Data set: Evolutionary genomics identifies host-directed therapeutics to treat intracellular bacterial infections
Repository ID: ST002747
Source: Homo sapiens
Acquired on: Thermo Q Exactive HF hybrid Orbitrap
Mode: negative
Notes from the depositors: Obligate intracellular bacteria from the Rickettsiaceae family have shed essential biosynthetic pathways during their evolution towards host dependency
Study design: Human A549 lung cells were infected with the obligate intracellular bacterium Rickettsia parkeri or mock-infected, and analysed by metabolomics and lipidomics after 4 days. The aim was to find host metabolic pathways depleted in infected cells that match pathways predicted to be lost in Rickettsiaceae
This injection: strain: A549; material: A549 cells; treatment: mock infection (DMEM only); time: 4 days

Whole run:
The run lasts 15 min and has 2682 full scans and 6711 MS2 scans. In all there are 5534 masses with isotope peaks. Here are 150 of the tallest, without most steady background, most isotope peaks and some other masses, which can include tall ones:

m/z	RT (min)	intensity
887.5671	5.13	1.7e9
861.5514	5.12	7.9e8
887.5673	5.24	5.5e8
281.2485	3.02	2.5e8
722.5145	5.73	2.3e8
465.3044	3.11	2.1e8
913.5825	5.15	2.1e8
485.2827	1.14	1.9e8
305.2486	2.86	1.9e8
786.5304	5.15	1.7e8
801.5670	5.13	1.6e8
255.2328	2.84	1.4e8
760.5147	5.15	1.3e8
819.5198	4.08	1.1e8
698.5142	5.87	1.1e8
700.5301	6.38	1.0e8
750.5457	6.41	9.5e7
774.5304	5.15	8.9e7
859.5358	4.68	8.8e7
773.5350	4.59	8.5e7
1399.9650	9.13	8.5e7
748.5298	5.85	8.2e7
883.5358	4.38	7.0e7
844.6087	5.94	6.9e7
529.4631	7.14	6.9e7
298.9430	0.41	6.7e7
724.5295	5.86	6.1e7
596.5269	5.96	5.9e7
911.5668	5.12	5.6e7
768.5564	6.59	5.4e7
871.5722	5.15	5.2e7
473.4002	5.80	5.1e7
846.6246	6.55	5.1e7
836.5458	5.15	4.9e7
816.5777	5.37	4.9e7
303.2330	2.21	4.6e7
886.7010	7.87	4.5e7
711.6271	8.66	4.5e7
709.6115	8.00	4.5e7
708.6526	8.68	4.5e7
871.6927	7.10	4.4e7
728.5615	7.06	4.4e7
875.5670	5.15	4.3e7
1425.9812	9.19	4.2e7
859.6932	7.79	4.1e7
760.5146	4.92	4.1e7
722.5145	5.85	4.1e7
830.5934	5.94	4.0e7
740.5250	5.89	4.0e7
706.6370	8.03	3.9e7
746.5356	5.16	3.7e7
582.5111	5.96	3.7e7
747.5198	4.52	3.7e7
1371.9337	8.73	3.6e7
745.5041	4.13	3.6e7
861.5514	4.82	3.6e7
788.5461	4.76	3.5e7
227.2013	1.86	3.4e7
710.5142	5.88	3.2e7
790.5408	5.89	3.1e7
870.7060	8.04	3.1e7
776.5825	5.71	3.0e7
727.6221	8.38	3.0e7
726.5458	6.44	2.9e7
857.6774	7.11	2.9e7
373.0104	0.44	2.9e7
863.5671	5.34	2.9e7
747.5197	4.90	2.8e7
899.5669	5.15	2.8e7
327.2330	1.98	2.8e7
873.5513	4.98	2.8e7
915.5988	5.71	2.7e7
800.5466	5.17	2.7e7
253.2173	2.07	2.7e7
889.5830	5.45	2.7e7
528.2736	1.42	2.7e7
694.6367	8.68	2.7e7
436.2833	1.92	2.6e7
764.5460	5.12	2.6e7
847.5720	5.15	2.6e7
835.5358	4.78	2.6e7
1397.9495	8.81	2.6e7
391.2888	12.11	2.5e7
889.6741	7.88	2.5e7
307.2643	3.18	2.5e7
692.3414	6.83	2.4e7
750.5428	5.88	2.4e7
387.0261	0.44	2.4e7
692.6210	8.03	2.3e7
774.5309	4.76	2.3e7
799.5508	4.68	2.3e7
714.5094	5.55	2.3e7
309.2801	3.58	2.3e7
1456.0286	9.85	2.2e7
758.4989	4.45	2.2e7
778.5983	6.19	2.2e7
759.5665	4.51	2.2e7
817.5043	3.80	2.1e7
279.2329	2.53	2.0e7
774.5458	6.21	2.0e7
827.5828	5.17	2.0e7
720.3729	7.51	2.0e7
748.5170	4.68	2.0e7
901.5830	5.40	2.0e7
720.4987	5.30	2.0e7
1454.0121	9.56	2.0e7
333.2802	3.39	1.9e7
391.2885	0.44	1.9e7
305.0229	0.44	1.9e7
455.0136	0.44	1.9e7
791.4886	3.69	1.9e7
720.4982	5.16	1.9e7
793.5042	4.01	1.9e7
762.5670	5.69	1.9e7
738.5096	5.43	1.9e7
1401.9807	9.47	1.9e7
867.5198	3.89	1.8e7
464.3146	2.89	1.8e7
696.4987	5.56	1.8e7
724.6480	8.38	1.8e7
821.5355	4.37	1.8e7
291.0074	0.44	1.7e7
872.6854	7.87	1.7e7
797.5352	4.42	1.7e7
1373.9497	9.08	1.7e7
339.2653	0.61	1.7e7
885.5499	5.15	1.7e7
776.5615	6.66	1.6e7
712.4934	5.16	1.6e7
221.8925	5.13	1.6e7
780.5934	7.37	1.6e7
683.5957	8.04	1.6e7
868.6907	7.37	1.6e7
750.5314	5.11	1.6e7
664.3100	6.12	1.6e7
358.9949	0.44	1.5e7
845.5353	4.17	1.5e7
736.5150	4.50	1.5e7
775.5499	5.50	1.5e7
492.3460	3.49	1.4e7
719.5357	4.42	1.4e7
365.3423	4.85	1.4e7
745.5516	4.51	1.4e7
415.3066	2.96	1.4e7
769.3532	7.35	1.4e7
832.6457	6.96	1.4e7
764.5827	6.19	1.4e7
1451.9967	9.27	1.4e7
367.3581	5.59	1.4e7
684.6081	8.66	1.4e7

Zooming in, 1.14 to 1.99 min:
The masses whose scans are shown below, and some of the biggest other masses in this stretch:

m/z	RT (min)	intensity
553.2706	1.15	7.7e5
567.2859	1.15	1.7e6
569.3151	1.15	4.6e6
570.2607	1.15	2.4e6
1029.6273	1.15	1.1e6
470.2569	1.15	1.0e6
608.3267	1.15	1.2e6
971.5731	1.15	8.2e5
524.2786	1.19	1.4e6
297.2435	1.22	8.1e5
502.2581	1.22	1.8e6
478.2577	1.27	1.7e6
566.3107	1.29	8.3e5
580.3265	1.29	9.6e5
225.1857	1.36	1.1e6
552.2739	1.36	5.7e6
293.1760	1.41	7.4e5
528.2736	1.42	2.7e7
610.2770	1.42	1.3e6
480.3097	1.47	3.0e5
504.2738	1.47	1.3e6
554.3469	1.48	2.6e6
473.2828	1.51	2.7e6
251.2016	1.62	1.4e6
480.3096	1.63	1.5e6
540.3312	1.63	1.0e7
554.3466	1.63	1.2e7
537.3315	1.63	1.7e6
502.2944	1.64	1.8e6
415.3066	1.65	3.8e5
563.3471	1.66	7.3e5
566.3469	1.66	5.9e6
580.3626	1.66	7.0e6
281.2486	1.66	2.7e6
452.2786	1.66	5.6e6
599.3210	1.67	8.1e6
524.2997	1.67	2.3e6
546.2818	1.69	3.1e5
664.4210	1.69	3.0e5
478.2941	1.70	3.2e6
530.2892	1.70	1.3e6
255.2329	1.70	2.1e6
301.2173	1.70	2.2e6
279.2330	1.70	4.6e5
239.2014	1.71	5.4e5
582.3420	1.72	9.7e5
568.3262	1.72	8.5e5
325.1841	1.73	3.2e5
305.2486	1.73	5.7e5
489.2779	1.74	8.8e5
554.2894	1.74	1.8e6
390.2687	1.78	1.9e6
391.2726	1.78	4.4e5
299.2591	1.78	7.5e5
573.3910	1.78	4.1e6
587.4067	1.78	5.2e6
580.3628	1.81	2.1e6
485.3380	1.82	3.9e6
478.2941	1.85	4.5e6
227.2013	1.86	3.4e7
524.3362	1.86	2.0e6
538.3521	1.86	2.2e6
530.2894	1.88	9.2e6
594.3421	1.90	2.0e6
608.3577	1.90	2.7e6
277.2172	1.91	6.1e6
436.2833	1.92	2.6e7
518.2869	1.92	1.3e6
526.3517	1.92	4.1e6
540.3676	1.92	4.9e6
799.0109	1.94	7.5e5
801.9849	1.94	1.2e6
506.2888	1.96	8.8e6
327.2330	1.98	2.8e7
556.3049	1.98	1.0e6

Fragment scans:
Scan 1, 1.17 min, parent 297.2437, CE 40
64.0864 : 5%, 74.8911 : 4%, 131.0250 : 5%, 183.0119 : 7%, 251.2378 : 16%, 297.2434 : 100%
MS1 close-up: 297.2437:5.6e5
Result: Ion formula C18H33O3-; adduct and structure open.

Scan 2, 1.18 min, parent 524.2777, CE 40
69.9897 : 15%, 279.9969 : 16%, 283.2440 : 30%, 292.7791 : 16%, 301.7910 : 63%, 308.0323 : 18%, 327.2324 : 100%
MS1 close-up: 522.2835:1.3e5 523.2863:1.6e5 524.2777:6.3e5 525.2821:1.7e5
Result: Likely formula C27H44NO7P ([M-H]-, ion C27H43NO7P-). A better scan would help confirm this.
Peak assignments: 327.2324: C22H31O2- loss of C5H12NO5P

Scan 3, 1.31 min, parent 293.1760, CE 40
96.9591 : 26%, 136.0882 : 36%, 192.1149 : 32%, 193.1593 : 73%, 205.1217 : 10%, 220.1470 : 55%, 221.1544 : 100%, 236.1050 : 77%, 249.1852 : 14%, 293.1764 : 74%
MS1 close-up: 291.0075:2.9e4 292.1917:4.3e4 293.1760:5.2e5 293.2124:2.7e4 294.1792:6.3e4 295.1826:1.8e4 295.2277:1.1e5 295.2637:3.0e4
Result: Level 4: C17H25O4-.
Peak assignments: 293.1764: C17H25O4- precursor; 249.1852: C16H25O2- loss of CO2; 236.1050: C13H16O4-•; 221.1544: C14H21O2- loss of C3H4O2; 220.1470: C14H20O2-•; 193.1593: C13H21O- loss of C4H4O3; 192.1149: C12H16O2-•

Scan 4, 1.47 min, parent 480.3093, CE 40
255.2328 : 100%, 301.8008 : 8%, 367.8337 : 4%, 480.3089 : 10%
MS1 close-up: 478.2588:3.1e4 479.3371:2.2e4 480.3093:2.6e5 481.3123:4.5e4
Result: Ion formula C23H47NO7P-; adduct and structure open. Possibly formed in the source.
Peak assignments: 480.3089: C23H47NO7P- precursor; 255.2328: C16H31O2-

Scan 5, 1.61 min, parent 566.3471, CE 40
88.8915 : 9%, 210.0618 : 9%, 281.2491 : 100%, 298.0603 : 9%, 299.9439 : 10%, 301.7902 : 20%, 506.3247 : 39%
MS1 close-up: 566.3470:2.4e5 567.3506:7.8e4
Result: Level 3: LPC 18:1 | C26H52NO7P | [M+HCOO]-.
Peak assignments: 506.3247: C25H49NO7P- loss of C2H4O2; 281.2491: C18H33O2-

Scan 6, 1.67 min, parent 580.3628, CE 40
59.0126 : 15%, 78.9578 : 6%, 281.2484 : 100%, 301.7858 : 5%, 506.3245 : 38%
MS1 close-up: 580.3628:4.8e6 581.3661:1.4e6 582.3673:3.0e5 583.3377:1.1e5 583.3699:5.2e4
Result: Appears at about the same time as scan 5, and the two masses fit one molecule, C26H52NO7P, as [M+HCOO]- there and [M+CH3COO]- here. A weak lead: LPC 18:1, C26H52NO7P, [M+CH3COO]-.
Peak assignments: 506.3245: C25H49NO7P- loss of C3H6O2; 281.2484: C18H33O2-

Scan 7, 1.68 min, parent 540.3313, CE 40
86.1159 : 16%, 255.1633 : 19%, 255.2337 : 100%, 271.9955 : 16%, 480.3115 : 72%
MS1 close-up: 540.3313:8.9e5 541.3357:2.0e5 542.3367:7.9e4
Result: Lipid: LPC 16:0 (C24H50NO7P, [M+HCOO]-). Branching and the place of the chain on the backbone are not determined.
Peak assignments: 255.2337: C16H31O2-; 255.1633: C17H21NO-•

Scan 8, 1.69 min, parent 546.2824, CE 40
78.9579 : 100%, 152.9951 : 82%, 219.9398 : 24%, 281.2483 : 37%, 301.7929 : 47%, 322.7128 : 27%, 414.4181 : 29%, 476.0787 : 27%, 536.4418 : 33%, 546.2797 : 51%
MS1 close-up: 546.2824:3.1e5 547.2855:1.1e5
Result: Tentative composition C24H46NNaO9P-. This ion alone may not settle the call.

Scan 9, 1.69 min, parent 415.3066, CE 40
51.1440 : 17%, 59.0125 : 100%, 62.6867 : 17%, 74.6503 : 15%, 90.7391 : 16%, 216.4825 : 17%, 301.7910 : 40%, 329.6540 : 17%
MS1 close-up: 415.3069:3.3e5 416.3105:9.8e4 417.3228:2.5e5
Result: Tentative composition C23H43O6-. A better scan would help confirm this. Some main peaks are unassigned, so the spectrum may be mixed.

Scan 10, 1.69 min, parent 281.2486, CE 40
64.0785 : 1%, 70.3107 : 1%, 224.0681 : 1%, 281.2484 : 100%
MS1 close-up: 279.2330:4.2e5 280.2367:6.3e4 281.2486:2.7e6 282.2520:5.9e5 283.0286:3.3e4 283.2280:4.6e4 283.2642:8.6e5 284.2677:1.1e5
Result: Tentative composition C18H33O2-. A better scan would help confirm this.

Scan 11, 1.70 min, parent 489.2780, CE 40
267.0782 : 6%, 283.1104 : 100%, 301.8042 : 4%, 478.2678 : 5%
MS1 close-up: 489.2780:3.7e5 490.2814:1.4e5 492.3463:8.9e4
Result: Likely formula C28H43O5P ([M-H]-, ion C28H42O5P-). A better scan would help confirm this.
Peak assignments: 283.1104: C14H20O4P-; 267.0782: C13H16O4P-

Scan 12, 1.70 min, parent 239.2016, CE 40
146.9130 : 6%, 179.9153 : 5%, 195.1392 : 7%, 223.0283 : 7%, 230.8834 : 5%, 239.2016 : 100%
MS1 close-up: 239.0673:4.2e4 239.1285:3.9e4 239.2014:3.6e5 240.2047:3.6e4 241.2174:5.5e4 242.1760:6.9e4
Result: Tentative composition C15H27O2-. A better scan would help confirm this.

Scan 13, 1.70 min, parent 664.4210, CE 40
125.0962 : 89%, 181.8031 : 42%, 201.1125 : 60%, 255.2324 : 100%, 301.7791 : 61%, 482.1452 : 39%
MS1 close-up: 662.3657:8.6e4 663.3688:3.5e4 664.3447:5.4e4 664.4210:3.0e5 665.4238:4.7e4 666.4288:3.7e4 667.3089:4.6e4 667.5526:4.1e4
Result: Likely formula C33H64NO10P ([M-H]-, ion C33H63NO10P-).
Candidates for C33H64NO10P [M-H]-, with the chance of each: 0.21 CCCCCCCCCCCCCCCC(=O)OCC(COP(=O)(O)OCCN(C)C)OC(=O)CCCCCCCC(=O)OC; 0.79 not listed
Peak assignments: 255.2324: C16H31O2-; 201.1125: C10H17O4-; 125.0962: C8H13O-

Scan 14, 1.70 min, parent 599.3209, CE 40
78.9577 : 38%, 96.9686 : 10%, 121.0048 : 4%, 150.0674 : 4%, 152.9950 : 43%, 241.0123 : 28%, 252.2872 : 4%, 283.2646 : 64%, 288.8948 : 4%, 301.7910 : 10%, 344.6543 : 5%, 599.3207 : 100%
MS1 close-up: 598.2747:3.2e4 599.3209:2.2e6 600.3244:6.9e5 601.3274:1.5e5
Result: Fragments are those of a lysophosphatidylinositol. Mass fits LPI 18:0, C27H53O12P, as [M-H]-.
Peak assignments: 599.3207: C27H52O12P- precursor; 283.2646: C18H35O2-; 241.0123: C6H10O8P-; 152.9950: C3H6O5P-; 96.9686: H2O4P-

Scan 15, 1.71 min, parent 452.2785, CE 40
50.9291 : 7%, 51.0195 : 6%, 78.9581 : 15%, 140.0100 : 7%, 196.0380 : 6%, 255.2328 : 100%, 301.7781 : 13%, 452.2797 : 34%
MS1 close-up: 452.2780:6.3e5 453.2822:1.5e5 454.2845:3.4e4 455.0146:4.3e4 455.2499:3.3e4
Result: LPE 16:0, C21H44NO7P, [M-H]-; lysophosphatidylethanolamine by its class-specific fragments.
Peak assignments: 452.2797: C21H43NO7P- precursor; 255.2328: C16H31O2- loss of C5H12NO5P; 196.0380: C5H11NO5P-; 78.9581: O3P-

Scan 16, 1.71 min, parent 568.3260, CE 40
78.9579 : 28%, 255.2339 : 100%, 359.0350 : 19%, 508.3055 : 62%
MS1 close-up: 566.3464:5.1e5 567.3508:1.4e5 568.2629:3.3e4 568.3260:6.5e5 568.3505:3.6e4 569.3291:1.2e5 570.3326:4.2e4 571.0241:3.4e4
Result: Ion formula C26H51NO10P-; adduct and structure open.

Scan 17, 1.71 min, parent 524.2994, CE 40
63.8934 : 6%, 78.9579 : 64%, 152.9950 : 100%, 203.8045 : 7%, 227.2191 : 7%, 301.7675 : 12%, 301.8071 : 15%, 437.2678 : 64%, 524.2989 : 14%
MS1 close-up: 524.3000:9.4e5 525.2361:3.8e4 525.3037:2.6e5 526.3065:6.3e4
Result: Tentative composition C24H47NO9P-. This ion alone may not settle the call.
Peak assignments: 524.2989: C24H47NO9P- precursor; 437.2678: C21H42O7P- loss of C3H5NO2; 152.9950: C3H6O5P-

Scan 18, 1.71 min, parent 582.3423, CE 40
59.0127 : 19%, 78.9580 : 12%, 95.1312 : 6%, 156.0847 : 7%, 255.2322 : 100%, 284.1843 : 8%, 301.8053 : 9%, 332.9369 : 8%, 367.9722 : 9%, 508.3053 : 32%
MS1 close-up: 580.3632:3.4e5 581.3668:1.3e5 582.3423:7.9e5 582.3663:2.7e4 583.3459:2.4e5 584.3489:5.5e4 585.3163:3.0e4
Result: Likely the lipid PC 18:0 (C26H52NO8P, [M+HCOO]-).
Peak assignments: 508.3053: C24H47NO8P- loss of C3H6O2; 255.2322: C16H31O2-; 78.9580: O3P-

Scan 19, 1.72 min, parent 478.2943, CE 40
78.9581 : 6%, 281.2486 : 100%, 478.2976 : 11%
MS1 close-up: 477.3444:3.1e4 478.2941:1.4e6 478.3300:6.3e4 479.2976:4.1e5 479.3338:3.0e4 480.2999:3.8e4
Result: Appears at about the same time as scan 17, and the two masses fit one molecule, C23H46NO7P, as [M+HCOO]- there and [M-H]- here. Level 3: LPE 18:1 | C23H46NO7P | [M-H]-. The chain is known only by its carbons and double bonds.
Peak assignments: 478.2976: C23H45NO7P- precursor; 281.2486: C18H33O2- loss of C5H12NO5P; 78.9581: O3P-

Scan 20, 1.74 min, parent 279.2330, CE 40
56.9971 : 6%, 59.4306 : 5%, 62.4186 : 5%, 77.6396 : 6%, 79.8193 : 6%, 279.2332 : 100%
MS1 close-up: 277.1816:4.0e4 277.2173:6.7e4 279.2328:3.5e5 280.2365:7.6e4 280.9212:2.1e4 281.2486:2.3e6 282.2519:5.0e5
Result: Tentative composition C18H31O2-. A better scan would help confirm this.

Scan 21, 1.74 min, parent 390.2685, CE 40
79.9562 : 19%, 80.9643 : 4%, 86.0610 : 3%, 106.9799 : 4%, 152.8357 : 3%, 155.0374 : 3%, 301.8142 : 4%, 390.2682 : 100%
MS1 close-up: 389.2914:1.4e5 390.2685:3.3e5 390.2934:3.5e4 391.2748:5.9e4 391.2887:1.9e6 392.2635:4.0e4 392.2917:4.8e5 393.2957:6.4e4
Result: Ion formula C20H40NO4S-; adduct and structure open. A better scan would help confirm this.

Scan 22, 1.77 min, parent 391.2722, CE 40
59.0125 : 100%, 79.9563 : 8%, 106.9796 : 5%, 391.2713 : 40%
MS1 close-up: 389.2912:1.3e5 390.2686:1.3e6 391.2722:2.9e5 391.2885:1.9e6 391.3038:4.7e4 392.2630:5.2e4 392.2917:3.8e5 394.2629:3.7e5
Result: Ion formula C20H40NO4S-; adduct and structure open. What was isolated is the M+1 isotope of that ion. The spectrum may be mixed.

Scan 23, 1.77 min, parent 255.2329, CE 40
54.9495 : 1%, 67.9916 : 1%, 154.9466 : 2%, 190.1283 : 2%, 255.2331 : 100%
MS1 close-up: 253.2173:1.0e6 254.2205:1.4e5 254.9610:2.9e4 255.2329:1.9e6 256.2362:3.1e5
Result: Tentative composition C16H31O2-. A better scan would help confirm this.

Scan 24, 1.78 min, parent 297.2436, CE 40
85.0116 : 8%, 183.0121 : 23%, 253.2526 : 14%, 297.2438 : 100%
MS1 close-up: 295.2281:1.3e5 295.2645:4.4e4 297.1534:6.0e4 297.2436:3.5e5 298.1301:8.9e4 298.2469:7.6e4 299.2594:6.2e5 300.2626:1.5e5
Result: Tentative composition C18H33O3-. A better scan would help confirm this.

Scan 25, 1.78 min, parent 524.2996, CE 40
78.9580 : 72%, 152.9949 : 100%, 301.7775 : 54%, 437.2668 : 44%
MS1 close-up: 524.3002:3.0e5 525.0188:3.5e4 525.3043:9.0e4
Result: Elutes with scan 19, and the two masses fit one molecule, C23H46NO7P, as [M-H]- there and [M+HCOO]- here. So this ion is probably C24H47NO9P-.
Peak assignments: 437.2668: C21H42O7P- loss of C3H5NO2; 152.9949: C3H6O5P-; 78.9580: O3P-

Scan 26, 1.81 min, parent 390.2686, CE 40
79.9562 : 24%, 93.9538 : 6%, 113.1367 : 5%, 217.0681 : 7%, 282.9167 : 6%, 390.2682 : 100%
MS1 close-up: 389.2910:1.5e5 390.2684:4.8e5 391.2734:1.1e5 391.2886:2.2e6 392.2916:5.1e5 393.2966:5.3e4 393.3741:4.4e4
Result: Ion formula C20H40NO4S-; adduct and structure open. A better scan would help confirm this.

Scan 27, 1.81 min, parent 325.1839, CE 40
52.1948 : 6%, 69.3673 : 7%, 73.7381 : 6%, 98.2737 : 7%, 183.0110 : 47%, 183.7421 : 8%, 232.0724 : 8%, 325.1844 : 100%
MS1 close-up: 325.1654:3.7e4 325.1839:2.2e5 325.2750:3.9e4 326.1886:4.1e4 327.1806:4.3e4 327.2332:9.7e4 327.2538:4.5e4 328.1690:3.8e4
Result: Likely formula C18H30O3S ([M-H]-, ion C18H29O3S-). A better scan would help confirm this.
Candidates for C18H30O3S [M-H]-, with the chance of each: 0.21 Dodecylbenzenesulfonic acid, CCCCCCCCCCCCc1ccc(S(=O)(=O)O)cc1; 0.09 4-dodecan-3-ylbenzenesulfonic acid, CCCCCCCCCC(CC)c1ccc(S(=O)(=O)O)cc1; 0.08 2-dodecylbenzenesulfonic acid, CCCCCCCCCCCCc1ccccc1S(=O)(=O)O; 0.62 not listed
Peak assignments: 325.1844: C18H29O3S- precursor; 183.0110: C8H7O3S- loss of C10H22

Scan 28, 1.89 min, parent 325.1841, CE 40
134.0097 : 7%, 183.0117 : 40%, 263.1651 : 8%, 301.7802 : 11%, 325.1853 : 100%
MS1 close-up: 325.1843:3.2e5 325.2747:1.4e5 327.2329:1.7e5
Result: Likely formula C18H30O3S ([M-H]-, ion C18H29O3S-). A better scan would help confirm this.
Candidates for C18H30O3S [M-H]-, with the chance of each: 0.21 Dodecylbenzenesulfonic acid, CCCCCCCCCCCCc1ccc(S(=O)(=O)O)cc1; 0.09 4-dodecan-3-ylbenzenesulfonic acid, CCCCCCCCCC(CC)c1ccc(S(=O)(=O)O)cc1; 0.08 2-dodecylbenzenesulfonic acid, CCCCCCCCCCCCc1ccccc1S(=O)(=O)O; 0.62 not listed
Peak assignments: 325.1853: C18H29O3S- precursor; 263.1651: C16H23O3- loss of C2H6S; 183.0117: C8H7O3S- loss of C10H22

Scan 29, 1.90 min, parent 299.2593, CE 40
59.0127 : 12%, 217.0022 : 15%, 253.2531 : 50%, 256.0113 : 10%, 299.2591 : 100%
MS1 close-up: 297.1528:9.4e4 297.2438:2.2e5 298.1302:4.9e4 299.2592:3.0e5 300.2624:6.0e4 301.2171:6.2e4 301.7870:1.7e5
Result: Ion formula C18H35O3-; adduct and structure open.
Peak assignments: 299.2591: C18H35O3- precursor; 253.2531: C17H33O- loss of CH2O2

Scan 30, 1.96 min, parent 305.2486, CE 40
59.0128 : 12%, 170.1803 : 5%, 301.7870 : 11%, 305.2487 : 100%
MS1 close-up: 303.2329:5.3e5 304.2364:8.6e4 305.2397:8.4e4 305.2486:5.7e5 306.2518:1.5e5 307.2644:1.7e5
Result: Tentative composition C20H33O2-. A better scan would help confirm this.

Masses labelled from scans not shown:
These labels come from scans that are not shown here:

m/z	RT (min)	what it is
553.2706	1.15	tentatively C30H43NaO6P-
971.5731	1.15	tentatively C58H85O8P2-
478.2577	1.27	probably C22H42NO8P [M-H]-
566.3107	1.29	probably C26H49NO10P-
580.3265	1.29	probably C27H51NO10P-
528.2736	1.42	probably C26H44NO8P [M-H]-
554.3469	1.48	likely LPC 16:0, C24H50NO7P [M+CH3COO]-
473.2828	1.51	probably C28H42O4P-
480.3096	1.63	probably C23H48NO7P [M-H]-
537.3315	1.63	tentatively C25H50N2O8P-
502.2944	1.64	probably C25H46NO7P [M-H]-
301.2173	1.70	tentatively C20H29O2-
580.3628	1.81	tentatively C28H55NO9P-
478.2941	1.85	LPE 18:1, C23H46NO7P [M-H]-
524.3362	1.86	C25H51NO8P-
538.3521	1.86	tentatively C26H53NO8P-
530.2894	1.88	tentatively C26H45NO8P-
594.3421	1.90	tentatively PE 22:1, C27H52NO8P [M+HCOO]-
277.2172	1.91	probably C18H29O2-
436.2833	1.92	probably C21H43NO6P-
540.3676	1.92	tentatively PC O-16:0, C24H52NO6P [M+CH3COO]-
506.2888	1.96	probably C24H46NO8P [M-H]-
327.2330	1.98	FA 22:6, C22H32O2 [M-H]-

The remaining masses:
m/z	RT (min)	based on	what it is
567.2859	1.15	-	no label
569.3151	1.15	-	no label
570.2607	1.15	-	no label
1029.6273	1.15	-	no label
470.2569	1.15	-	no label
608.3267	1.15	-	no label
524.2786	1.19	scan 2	probably C27H44NO7P [M-H]-
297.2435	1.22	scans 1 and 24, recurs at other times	probably C18H33O3- (perhaps background, or a peak's tail)
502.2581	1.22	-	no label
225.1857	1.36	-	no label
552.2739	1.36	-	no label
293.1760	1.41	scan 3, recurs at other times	C17H25O4- (perhaps background, or a peak's tail)
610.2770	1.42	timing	probably [M-H+CH3COONa]- of the molecule that gives 528.2736 (C26H44NO8P)
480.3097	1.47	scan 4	probably C23H47NO7P-
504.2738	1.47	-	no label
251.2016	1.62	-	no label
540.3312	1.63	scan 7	LPC 16:0, C24H50NO7P [M+HCOO]-
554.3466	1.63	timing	probably [M+CH3COO]- of the molecule that gives 540.3312 (LPC 16:0)
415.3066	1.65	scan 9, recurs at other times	tentatively C23H43O6- (the spectrum may be mixed) (perhaps background, or a peak's tail)
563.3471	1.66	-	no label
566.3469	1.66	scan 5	LPC 18:1, C26H52NO7P [M+HCOO]-
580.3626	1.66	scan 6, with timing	probably [M+CH3COO]- of the molecule that gives 566.3469 (LPC 18:1)
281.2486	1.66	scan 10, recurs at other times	tentatively C18H33O2- (perhaps background, or a peak's tail)
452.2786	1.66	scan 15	LPE 16:0, C21H44NO7P [M-H]-
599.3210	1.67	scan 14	LPI 18:0, C27H53O12P [M-H]-
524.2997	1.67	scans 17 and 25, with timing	probably [M+HCOO]- of the molecule that gives 478.2941 (LPE 18:1)
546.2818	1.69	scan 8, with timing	probably [M-H+HCOONa]- of the molecule that gives 478.2941 (LPE 18:1)
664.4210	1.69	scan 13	probably C33H64NO10P [M-H]-
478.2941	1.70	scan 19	LPE 18:1, C23H46NO7P [M-H]-
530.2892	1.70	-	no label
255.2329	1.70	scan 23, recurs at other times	tentatively C16H31O2- (perhaps background, or a peak's tail)
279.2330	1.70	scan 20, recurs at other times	tentatively C18H31O2- (perhaps background, or a peak's tail)
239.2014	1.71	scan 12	tentatively C15H27O2-
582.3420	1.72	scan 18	likely PC 18:0, C26H52NO8P [M+HCOO]-
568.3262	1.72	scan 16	probably C26H51NO10P-
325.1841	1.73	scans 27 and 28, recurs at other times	probably C18H30O3S [M-H]- (perhaps background, or a peak's tail)
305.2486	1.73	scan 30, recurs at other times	tentatively C20H33O2- (perhaps background, or a peak's tail)
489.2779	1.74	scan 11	probably C28H43O5P [M-H]-
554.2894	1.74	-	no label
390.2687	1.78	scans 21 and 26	probably C20H40NO4S-
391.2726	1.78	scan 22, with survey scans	probably an isotope peak of 390.2687
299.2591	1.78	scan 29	C18H35O3-
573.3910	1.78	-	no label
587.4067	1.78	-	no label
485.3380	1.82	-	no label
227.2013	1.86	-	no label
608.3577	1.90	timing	probably [M+CH3COO]- of the molecule that gives 594.3421 (tentatively PE 22:1)
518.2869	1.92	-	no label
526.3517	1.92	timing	probably [M+HCOO]- of the molecule that gives 540.3676 (tentatively PC O-16:0)
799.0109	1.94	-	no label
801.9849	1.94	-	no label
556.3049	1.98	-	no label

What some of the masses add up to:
- At 1.42 min, 2 masses probably come from one molecule, C26H44NO8P: 528.2736 [M-H]- and 610.2770 [M-H+CH3COONa]-.
- At 1.63 min, 2 masses probably come from one molecule, LPC 16:0 (C24H50NO7P): 540.3312 [M+HCOO]- and 554.3466 [M+CH3COO]-.
- At 1.66 min, 2 masses probably come from one molecule, LPC 18:1 (C26H52NO7P): 566.3469 [M+HCOO]- and 580.3626 [M+CH3COO]-.
- At 1.70 min, 3 masses probably come from one molecule, LPE 18:1 (C23H46NO7P): 478.2941 [M-H]-, 524.2997 [M+HCOO]- and 546.2818 [M-H+HCOONa]-.
- At 1.90 min, 2 masses probably come from one molecule, tentatively PE 22:1 (C27H52NO8P): 594.3421 [M+HCOO]- and 608.3577 [M+CH3COO]-.
- At 1.92 min, 2 masses probably come from one molecule, tentatively PC O-16:0 (C24H52NO6P): 540.3676 [M+CH3COO]- and 526.3517 [M+HCOO]-.